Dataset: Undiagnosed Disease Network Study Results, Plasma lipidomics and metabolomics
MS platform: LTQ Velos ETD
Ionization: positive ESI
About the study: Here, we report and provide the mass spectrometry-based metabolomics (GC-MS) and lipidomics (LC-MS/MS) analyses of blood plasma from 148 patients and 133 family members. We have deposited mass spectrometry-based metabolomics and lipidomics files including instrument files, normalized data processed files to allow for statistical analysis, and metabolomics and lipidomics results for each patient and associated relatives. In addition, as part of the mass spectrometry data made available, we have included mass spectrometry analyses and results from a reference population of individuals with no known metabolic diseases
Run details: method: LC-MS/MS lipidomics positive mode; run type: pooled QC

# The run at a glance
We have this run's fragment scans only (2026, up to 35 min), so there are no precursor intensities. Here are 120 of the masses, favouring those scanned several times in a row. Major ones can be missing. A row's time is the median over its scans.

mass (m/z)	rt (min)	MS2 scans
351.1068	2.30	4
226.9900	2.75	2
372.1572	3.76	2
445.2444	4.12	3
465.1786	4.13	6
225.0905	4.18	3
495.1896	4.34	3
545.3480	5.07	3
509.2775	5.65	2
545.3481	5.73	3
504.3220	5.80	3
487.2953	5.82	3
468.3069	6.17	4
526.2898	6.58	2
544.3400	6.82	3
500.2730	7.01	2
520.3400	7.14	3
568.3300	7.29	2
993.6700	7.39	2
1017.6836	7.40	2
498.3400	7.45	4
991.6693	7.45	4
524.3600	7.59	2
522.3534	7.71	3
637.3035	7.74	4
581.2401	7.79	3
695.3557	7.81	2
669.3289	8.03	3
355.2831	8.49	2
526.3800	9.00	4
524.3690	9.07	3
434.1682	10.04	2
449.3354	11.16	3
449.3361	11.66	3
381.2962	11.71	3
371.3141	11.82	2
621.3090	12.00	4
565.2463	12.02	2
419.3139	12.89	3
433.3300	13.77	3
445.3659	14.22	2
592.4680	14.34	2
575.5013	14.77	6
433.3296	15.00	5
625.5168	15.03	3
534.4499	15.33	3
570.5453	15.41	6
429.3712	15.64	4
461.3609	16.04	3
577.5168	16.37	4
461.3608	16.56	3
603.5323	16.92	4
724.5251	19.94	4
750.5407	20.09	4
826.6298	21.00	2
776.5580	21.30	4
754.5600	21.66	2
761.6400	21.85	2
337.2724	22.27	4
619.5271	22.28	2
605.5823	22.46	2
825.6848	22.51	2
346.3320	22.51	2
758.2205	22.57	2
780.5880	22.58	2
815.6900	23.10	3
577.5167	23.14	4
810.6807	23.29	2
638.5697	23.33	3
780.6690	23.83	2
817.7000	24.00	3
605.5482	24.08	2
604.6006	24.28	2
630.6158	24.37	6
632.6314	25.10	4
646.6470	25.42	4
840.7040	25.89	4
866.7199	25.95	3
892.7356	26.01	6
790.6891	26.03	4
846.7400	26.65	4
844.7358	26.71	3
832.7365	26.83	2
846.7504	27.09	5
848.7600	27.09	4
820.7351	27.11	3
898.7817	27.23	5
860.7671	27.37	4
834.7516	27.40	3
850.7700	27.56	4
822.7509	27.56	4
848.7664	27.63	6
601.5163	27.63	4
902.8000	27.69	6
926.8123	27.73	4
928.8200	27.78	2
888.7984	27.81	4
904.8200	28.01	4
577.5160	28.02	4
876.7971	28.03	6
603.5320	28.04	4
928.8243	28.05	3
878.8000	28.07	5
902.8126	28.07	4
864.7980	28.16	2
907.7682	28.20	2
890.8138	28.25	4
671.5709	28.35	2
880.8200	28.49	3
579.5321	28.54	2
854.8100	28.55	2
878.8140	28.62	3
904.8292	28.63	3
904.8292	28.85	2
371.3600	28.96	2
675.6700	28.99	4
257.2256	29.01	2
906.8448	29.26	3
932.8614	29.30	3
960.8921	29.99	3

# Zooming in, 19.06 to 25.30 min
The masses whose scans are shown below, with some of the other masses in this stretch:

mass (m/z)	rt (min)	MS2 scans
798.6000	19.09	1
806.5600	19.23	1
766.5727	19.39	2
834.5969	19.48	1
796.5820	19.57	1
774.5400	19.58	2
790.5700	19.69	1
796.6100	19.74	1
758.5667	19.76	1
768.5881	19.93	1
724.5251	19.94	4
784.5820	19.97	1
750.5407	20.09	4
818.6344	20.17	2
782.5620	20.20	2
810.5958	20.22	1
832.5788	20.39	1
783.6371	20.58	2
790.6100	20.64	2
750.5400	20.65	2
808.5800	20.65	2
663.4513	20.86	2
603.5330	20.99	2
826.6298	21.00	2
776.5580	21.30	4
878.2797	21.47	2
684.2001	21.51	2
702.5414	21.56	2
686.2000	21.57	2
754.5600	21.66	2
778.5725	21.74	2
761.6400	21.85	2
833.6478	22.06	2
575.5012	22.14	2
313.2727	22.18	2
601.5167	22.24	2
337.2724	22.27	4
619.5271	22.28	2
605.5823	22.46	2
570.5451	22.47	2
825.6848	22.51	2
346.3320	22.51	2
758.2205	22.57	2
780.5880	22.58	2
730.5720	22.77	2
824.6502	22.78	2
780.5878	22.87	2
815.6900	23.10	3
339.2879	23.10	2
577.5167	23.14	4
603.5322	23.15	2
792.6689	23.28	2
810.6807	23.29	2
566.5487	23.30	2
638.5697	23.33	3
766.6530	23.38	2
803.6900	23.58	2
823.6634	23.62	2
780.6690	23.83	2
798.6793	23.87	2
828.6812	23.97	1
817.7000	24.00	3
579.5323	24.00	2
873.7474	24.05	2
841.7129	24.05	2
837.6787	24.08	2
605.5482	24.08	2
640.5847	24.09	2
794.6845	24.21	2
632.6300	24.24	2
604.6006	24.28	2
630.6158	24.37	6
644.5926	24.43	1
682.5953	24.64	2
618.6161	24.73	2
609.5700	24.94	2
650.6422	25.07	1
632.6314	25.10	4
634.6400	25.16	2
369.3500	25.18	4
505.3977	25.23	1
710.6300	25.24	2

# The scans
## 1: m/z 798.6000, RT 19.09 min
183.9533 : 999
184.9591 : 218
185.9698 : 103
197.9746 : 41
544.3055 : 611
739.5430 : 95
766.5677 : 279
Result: Tentative composition C45H85NO8P+. This scan alone may not settle the call. Much of the strong signal is not assigned to this ion.

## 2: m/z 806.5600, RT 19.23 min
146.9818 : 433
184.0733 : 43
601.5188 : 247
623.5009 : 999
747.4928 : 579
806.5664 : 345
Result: Likely the lipid PC 36:3 (C44H82NO8P, [M+Na]+).
Fragment ions: 806.5664: C44H82NNaO8P+ (precursor) | 747.4928: C41H73NaO8P+ (C3H9N lost) | 601.5188: C39H69O4+ | 146.9818: C2H5NaO4P+

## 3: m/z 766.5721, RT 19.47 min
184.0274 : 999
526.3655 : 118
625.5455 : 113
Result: Tentative composition C44H81NO7P+. Likely class: Glycerophospholipids.
Fragment ions: 526.3655: C29H53NO5P+ | 184.0274: C8H9O3P+•

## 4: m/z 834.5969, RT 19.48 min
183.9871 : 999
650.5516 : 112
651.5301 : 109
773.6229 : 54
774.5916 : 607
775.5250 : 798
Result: Tentative composition C48H85NO8P+. This scan alone may not settle the call.
Fragment ions: 775.5250: C45H76O8P+ (C3H9N lost) | 774.5916: C47H83O6P+• | 651.5301: C36H76O7P+ (C12H9NO lost) | 650.5516: C43H72NO3+ (C5H13O5P lost)

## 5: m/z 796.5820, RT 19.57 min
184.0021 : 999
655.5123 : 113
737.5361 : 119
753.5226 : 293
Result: Tentative composition C45H83NO8P+.
Fragment ions: 737.5361: C42H76NO7P+•

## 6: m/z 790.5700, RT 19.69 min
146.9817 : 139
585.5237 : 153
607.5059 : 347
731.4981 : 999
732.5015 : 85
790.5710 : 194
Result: Likely formula C44H82NO7P ([M+Na]+, ion C44H82NNaO7P+). Likely class: Glycerophospholipids.
Fragment ions: 790.5710: C44H82NNaO7P+ (precursor) | 731.4981: C41H73NaO7P+ (C3H9N lost) | 585.5237: C39H69O3+ | 146.9817: C2H5NaO4P+

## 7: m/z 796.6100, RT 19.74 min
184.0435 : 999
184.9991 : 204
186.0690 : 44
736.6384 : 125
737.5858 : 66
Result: Tentative composition C46H85NO7P+. What was isolated is the M+2 isotope of that ion.

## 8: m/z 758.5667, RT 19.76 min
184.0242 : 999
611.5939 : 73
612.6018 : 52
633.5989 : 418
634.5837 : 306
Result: Likely formula C42H80NO8P ([M+H]+, ion C42H81NO8P+). Likely class: Glycerophospholipids. This scan alone may not settle the call.
Fragment ions: 184.0242: C7H6NO5+

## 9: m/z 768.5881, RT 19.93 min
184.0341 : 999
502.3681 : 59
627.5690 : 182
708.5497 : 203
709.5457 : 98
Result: Tentative composition C44H83NO7P+. This scan alone may not settle the call. Much of the strong signal is not assigned to this ion.

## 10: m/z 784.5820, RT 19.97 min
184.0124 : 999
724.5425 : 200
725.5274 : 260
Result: Tentative composition C44H83NO8P+. This scan alone may not settle the call.

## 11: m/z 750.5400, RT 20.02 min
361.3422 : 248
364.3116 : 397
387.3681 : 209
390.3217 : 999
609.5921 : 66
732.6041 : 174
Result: Ion formula C43H77NO7P+; adduct and structure open. This scan alone may not settle the call.

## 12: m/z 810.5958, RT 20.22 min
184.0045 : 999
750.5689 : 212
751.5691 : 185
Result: Tentative composition C46H85NO8P+.

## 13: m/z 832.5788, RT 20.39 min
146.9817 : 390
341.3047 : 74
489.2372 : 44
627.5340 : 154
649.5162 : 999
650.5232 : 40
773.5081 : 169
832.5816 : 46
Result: Tentatively the lipid PC 38:4 (C46H84NO8P, [M+Na]+).
Fragment ions: 832.5816: C46H84NNaO8P+ (precursor) | 773.5081: C43H75NaO8P+ (C3H9N lost) | 650.5232: C37H74NNaO4P+ (C9H10O4 lost) | 627.5340: C41H71O4+ | 489.2372: C25H39NaO6P+ | 341.3047: C21H41O3+ | 146.9817: C2H5NaO4P+

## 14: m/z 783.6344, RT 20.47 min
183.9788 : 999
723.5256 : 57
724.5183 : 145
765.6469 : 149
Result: Likely the lipid SM 40:3;O2 (C45H87N2O6P, [M+H]+). This scan alone may not settle the call.

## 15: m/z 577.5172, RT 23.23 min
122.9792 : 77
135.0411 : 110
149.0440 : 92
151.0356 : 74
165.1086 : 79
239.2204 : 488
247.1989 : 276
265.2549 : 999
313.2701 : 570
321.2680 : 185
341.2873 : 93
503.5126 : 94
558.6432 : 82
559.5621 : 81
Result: Tentative composition C37H69O4+.

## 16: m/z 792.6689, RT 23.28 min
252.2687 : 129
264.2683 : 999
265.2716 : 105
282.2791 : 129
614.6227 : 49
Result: Likely the lipid HexCer 42:2;O2 (C48H91NO8, [M+H-H2O]+).
Fragment ions: 614.6227: C42H80NO+ (C6H10O6 lost) | 282.2791: C18H36NO+ | 264.2683: C18H34N+ | 252.2687: C17H34N+

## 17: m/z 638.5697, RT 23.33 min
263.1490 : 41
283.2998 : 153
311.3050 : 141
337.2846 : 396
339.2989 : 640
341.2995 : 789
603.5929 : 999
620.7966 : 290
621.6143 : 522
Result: Tentative composition C39H76NO5+. Much of the strong signal is not assigned to this ion.

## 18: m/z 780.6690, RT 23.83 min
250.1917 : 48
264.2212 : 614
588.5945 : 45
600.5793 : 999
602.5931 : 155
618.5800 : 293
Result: Ion formula C47H90NO7+; adduct and structure open. This scan alone may not settle the call.

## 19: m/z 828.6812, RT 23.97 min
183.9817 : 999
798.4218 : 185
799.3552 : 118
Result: Tentative composition C48H95NO7P+. This scan alone may not settle the call. Much of the strong signal is not assigned to this ion.

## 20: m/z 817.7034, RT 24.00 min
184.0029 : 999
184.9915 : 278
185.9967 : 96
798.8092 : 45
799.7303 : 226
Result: Tentative composition C47H96N2O6P+. What was isolated is the M+2 isotope of that ion.

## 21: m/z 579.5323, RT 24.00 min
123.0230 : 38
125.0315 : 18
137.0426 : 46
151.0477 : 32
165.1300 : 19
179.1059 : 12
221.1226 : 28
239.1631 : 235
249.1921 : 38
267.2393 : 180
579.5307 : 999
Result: Ion formula C37H71O4+; adduct and structure open. This scan alone may not settle the call.

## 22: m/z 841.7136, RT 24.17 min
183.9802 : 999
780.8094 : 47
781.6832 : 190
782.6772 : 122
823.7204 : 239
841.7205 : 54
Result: Tentative composition C49H98N2O6P+. This scan alone may not settle the call.

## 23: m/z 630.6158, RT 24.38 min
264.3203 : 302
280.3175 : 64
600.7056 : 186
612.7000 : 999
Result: Ion formula C42H80NO2+; adduct and structure open. This scan alone may not settle the call. Much of the strong signal is not assigned to this ion.

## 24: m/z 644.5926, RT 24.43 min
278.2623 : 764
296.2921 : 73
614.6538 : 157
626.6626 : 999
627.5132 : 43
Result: Ion formula C40H79NNaO3+; adduct and structure open. Another ion of the same compound would help confirm this.

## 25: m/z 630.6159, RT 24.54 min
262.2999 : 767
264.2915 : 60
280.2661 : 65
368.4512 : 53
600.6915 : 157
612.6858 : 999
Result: Ion formula C42H80NO2+; adduct and structure open. This scan alone may not settle the call. Much of the strong signal is not assigned to this ion.

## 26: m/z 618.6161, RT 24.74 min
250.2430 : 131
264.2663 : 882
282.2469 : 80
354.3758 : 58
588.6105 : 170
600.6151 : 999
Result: Ion formula C41H80NO2+; adduct and structure open. This scan alone may not settle the call. Much of the strong signal is not assigned to this ion.

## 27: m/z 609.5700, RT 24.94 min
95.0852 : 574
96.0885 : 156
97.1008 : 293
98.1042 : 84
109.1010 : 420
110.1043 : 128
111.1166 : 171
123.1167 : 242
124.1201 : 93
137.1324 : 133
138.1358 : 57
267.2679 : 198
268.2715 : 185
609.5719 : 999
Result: Tentative formulas, best first: C41H73N2O+, score 0.10. Small ions: 137.1324 C10H17+, 123.1167 C9H15+, 111.1166 C8H15+, 109.1010 C8H13+, 97.1008 C7H13+, 95.0852 C7H11+.

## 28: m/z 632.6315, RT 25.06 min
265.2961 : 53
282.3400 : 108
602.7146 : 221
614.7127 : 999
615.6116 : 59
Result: Ion formula C42H82NO2+; adduct and structure open. This scan alone may not settle the call. Much of the strong signal is not assigned to this ion.

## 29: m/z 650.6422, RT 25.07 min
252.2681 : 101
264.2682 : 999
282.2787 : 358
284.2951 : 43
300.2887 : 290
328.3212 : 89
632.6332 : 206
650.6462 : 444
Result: ceramide; Cer 18:1;O2/24:0; C42H83NO3; [M+H]+.
Fragment ions: 650.6462: C42H84NO3+ (precursor) | 632.6332: C42H82NO2+ (H2O lost) | 328.3212: C20H42NO2+ | 300.2887: C18H38NO2+ | 284.2951: C18H38NO+ | 282.2787: C18H36NO+ | 264.2682: C18H34N+ | 252.2681: C17H34N+

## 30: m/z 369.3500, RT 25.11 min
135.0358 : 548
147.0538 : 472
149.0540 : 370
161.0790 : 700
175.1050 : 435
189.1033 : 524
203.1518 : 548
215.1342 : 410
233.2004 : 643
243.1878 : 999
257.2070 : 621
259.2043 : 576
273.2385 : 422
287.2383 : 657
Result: Ion formula C27H45+; adduct and structure open. This scan alone may not settle the call. Much of the strong signal is not assigned to this ion.

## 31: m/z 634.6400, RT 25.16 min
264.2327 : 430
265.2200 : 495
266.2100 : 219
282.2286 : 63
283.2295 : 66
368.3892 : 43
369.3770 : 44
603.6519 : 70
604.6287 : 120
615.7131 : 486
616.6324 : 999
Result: Tentative composition C42H82NO2+. What was isolated is the M+2 isotope of that ion.

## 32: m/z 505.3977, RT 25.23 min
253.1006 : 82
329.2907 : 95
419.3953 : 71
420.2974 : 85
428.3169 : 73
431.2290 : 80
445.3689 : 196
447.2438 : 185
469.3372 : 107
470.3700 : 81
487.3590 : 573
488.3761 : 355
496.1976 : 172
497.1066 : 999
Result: Tentative composition C30H53N2O4+. Much of the strong signal is not assigned to this ion.

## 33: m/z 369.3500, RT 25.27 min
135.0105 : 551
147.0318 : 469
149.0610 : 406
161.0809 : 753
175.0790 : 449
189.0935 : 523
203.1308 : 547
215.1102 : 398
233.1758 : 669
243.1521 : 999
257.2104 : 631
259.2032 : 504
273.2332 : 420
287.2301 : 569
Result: Ion formula C27H45+; adduct and structure open. This scan alone may not settle the call. Much of the strong signal is not assigned to this ion.

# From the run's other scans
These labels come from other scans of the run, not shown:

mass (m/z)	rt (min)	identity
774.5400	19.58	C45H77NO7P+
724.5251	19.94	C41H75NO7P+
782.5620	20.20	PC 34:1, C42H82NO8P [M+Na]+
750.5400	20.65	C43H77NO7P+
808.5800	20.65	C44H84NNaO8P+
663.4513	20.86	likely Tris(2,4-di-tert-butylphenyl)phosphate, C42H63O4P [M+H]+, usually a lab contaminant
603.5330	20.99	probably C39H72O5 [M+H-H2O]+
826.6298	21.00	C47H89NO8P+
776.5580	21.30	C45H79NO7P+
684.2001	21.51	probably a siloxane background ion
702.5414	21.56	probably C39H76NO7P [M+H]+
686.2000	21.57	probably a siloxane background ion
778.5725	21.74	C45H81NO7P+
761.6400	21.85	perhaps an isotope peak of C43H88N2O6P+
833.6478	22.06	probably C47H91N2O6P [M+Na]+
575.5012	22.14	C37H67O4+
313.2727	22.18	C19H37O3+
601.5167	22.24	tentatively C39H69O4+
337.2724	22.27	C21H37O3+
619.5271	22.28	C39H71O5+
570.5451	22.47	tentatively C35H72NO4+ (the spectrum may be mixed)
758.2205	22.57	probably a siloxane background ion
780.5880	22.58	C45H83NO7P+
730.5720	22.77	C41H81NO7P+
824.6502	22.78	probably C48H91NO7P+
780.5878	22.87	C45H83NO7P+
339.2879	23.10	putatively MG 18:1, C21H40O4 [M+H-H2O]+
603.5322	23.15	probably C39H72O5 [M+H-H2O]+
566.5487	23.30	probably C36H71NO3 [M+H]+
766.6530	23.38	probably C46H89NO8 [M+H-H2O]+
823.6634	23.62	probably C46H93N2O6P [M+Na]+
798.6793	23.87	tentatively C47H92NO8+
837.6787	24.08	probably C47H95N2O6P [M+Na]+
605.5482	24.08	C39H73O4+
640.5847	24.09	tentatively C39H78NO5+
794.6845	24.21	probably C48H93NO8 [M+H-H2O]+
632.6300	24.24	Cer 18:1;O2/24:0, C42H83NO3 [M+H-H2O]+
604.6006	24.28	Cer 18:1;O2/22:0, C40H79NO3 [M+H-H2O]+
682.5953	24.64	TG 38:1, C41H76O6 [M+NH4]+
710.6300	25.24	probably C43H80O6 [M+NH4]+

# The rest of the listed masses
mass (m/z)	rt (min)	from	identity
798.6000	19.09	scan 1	tentatively C45H85NO8P+ (the spectrum may be mixed)
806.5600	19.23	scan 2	likely PC 36:3, C44H82NO8P [M+Na]+
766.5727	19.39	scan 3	tentatively C44H81NO7P+
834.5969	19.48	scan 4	tentatively C48H85NO8P+
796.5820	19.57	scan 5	tentatively C45H83NO8P+
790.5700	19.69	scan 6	probably C44H82NO7P [M+Na]+
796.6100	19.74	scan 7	perhaps an isotope peak of C46H85NO7P+
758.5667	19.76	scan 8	probably C42H80NO8P [M+H]+
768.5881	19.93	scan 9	tentatively C44H83NO7P+ (the spectrum may be mixed)
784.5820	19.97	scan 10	tentatively C44H83NO8P+
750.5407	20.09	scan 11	probably C43H77NO7P+
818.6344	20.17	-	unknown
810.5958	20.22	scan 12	tentatively C46H85NO8P+
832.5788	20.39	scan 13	tentatively PC 38:4, C46H84NO8P [M+Na]+
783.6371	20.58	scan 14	likely SM 40:3;O2, C45H87N2O6P [M+H]+
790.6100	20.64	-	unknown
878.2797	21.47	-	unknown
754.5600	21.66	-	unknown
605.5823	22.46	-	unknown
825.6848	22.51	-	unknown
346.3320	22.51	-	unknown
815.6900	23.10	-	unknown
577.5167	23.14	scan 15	tentatively C37H69O4+
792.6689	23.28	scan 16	likely HexCer 42:2;O2, C48H91NO8 [M+H-H2O]+
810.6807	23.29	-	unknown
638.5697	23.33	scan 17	tentatively C39H76NO5+ (the spectrum may be mixed)
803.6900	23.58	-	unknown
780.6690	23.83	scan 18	probably C47H90NO7+
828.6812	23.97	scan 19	tentatively C48H95NO7P+ (the spectrum may be mixed)
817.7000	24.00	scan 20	perhaps an isotope peak of C47H96N2O6P+
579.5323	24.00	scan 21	probably C37H71O4+
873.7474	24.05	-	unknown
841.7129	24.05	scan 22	tentatively C49H98N2O6P+
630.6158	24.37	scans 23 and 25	probably C42H80NO2+ (the spectrum may be mixed)
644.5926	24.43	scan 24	probably C40H79NNaO3+
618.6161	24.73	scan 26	probably C41H80NO2+ (the spectrum may be mixed)
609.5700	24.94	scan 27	unknown
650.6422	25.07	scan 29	Cer 18:1;O2/24:0, C42H83NO3 [M+H]+
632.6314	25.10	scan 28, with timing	probably [M+H-H2O]+ of the molecule that gives 650.6422 (Cer 18:1;O2/24:0)
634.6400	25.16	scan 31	perhaps an isotope peak of C42H82NO2+
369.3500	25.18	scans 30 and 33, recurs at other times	probably C27H45+ (the spectrum may be mixed) (perhaps background, or a peak's tail)
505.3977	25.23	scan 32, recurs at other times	tentatively C30H53N2O4+ (the spectrum may be mixed) (perhaps background, or a peak's tail)

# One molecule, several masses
- At 25.07 min, 2 masses probably come from one molecule, Cer 18:1;O2/24:0 (C42H83NO3): 650.6422 [M+H]+ and 632.6314 [M+H-H2O]+.